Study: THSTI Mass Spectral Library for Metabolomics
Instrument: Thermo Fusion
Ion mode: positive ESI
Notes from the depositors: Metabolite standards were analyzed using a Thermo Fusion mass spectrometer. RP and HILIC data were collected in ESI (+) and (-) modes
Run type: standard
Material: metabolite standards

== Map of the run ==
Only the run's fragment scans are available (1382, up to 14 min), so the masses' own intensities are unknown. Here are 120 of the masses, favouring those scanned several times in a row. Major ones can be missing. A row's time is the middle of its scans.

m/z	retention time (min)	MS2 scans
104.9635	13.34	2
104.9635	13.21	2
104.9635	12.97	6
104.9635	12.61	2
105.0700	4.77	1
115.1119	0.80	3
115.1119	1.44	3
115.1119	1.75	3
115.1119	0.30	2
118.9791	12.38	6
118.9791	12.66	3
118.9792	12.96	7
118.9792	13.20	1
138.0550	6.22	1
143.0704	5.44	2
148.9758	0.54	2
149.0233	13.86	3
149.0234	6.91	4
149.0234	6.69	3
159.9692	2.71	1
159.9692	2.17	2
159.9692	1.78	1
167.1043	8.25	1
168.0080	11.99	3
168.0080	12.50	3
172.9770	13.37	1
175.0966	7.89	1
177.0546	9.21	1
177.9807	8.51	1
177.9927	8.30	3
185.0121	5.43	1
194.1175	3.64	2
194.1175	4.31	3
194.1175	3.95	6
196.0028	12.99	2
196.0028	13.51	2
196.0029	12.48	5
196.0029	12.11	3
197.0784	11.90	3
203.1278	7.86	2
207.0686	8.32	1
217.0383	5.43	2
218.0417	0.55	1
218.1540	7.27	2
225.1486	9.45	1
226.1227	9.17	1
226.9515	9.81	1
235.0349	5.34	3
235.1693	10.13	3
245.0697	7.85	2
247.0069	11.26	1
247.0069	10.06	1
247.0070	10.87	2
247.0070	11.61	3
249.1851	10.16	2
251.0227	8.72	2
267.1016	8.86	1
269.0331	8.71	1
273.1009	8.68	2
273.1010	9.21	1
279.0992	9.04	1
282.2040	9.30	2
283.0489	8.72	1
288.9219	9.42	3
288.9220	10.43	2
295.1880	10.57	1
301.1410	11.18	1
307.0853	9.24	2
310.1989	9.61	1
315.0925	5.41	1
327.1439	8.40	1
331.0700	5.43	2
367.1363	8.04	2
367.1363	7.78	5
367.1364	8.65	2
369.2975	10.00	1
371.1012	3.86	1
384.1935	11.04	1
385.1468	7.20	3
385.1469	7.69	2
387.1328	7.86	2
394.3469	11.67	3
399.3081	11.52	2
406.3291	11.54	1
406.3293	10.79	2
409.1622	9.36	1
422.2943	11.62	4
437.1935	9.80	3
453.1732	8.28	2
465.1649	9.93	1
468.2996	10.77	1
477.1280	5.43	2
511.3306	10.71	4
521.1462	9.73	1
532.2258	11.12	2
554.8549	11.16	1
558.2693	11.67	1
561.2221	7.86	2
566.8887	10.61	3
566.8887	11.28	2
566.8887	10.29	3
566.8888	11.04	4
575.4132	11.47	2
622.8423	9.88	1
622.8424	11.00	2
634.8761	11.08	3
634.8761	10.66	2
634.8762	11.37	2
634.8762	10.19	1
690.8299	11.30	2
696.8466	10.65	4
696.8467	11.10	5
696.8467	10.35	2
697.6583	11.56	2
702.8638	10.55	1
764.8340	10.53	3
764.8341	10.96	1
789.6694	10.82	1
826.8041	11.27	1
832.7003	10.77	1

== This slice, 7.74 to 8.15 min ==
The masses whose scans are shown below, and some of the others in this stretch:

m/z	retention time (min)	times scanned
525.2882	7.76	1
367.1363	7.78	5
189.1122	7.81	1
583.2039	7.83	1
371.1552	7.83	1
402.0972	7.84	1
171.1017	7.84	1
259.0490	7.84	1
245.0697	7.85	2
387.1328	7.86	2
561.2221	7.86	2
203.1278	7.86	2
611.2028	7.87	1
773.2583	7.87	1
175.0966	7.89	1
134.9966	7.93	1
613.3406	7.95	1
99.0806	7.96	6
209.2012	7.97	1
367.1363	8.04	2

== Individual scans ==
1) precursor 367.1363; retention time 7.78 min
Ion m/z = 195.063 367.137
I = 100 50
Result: Ion formula probably C16H24NaO8+.

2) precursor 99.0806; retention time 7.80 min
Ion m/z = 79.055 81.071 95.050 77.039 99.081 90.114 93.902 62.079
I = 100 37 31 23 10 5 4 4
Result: Mass differences fit H2O to 81.071. Ion C6H11O+, likely [M+H]+ of C6H10O; structure open.

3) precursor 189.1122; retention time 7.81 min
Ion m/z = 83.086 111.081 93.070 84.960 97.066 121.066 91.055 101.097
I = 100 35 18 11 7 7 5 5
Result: Fragment formulas: 121.066 C8H9O+, 111.081 C7H11O+, 97.066 C6H9O+, 93.070 C7H9+, 91.055 C7H7+, 83.086 C6H11+. Tentatively Suberic acid monomethyl ester, COC(=O)CCCCCCC(=O)O (C9H16O4, [M+H]+).
Possible structures for C9H16O4 [M+H]+ (probability):
- Suberic acid monomethyl ester, COC(=O)CCCCCCC(=O)O: 55%
- Azelaic acid, O=C(O)CCCCCCCC(=O)O: 10%
- none of these: 35%

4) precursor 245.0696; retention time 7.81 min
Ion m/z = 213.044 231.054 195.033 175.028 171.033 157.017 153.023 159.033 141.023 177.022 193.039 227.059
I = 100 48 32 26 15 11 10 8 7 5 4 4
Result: Mass differences fit CH4O to 213.044. Assigned product ions: 231.054 C9H12ClN2O3+, 213.044 C9H10ClN2O2+, 195.033 C9H8ClN2O+, 175.028 C6H8ClN2O2+, 171.033 C7H8ClN2O+, 157.017 C6H6ClN2O+. Ion C10H14ClN2O3+, likely [M+H]+ of C10H13ClN2O3; structure open.

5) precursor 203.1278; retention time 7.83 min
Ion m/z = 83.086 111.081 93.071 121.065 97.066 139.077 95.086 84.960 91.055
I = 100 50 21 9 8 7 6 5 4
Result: Assigned product ions: 121.065 C8H9O+, 111.081 C7H11O+, 93.071 C7H9+, 83.086 C6H11+. Tentatively 8-ethoxy-8-oxooctanoic acid, CCOC(=O)CCCCCCC(=O)O (C10H18O4, [M+H]+).
Possible structures for C10H18O4 [M+H]+ (probability):
- 8-ethoxy-8-oxooctanoic acid, CCOC(=O)CCCCCCC(=O)O: 65%
- Sebacic acid, O=C(O)CCCCCCCCC(=O)O: 4%
- none of these: 31%

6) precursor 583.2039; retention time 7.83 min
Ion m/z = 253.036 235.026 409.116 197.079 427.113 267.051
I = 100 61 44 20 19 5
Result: Ranked ion formulas (unconfirmed): C28H31N4O10+, score 0.15. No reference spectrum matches.

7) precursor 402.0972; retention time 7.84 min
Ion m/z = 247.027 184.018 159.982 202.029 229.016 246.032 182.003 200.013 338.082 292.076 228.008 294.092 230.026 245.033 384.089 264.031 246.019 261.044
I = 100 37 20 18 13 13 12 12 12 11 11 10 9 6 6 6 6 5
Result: Ranked ion formulas (unconfirmed): C15H20N3O8S+, score 0.64. The first would be C15H19N3O8S as [M+H]+. If C15H20N3O8S+: fragment formulas: 202.029 C6H8N3O3S+, 184.018 C6H6N3O2S+, 182.003 C6H4N3O2S+, 159.982 C3H2N3O3S+. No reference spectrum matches.

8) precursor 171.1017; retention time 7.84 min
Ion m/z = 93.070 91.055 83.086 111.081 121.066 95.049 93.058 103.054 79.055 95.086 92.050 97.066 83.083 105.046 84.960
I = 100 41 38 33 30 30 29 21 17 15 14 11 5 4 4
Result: Ion formula C9H15O3+; adduct and structure open.

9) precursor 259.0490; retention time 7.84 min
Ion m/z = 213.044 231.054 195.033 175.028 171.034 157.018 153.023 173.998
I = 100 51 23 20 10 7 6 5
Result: Mass differences fit CH2O2 to 213.044, CH2O2 + H2O to 195.033. Ranked ion formulas (unconfirmed): C10H12ClN2O4+, score 0.17. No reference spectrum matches.

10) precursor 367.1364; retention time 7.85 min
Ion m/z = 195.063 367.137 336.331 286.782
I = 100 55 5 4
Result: Ion formula probably C16H24NaO8+. This scan alone may not settle the call.

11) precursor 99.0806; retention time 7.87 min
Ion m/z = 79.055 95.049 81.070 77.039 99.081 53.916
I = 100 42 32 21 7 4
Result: Mass differences fit H2O to 81.070. Ion C6H11O+, likely [M+H]+ of C6H10O; structure open.

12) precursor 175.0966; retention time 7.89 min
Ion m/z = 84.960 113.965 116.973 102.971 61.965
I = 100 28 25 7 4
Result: Ion C8H15O4+, likely [M+H]+ of C8H14O4; structure open. Much of the strong signal is not assigned to this ion.

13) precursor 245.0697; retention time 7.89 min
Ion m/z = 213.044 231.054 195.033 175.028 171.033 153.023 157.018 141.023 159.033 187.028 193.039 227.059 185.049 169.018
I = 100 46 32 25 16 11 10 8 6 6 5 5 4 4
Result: Mass differences fit CH4O to 213.044. Ion C10H14ClN2O3+, likely [M+H]+ of C10H13ClN2O3; structure open.

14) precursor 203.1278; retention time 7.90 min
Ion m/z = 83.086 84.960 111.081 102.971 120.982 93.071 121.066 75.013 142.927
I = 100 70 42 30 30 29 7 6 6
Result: Assigned ions: 121.066 C8H9O+, 111.081 C7H11O+, 93.071 C7H9+, 83.086 C6H11+. Ion formula probably C10H19O4+.
Possible structures (probability):
- methyl 7-acetyloxyheptanoate, COC(=O)CCCCCCOC(C)=O as [M+H]+: 6%
- O=C(CCCCCCO)OCC(O)CO as [M+H-H2O]+ (in silico): 4%
- Dimethyl suberate, COC(=O)CCCCCCC(=O)OC as [M+H]+: 3%
- none of these: 87%

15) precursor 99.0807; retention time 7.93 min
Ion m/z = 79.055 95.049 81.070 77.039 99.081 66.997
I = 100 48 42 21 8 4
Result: Mass differences fit H2O to 81.070. Ion C6H11O+, likely [M+H]+ of C6H10O; structure open.

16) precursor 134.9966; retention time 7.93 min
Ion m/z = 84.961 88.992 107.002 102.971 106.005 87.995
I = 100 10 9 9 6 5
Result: Reads as calcium adduct ion (CaC2H7O4+).

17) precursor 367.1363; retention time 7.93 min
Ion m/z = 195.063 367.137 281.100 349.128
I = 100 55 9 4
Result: Ion formula probably C16H24NaO8+. This scan alone may not settle the call.

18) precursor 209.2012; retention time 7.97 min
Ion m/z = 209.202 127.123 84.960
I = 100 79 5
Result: Ion C13H25N2+, likely [M+H]+ of C13H24N2; structure open.

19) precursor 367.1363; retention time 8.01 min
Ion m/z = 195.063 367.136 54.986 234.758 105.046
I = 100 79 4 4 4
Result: No confident formula. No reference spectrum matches.

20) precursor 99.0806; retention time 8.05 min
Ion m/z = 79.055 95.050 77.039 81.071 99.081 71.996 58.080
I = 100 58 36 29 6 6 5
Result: Mass differences fit H2O to 81.071. Ion C6H11O+, likely [M+H]+ of C6H10O; structure open.

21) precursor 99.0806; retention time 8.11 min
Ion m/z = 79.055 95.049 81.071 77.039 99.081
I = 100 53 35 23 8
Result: Mass differences fit H2O to 81.071. Ion C6H11O+, likely [M+H]+ of C6H10O; structure open.

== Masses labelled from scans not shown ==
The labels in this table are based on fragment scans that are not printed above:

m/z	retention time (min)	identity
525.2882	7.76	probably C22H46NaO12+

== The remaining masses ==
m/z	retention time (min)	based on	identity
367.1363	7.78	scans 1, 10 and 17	tentatively C16H24NaO8+
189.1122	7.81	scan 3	tentatively Suberic acid monomethyl ester, C9H16O4 [M+H]+
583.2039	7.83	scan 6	unknown
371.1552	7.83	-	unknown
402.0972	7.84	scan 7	unknown
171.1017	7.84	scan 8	C9H15O3+
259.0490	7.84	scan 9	unknown
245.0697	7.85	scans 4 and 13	probably C10H13ClN2O3 [M+H]+
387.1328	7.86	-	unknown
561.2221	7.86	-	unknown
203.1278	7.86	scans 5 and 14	tentatively 8-ethoxy-8-oxooctanoic acid, C10H18O4 [M+H]+
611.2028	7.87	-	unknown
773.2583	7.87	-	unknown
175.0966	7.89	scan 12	probably C8H14O4 [M+H]+ (the spectrum may be mixed)
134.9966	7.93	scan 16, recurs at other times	probably a calcium adduct ion (perhaps background, or a peak's tail)
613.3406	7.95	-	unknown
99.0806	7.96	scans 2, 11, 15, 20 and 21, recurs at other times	probably C6H10O [M+H]+ (perhaps background, or a peak's tail)
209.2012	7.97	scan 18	probably C13H24N2 [M+H]+
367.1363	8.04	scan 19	unknown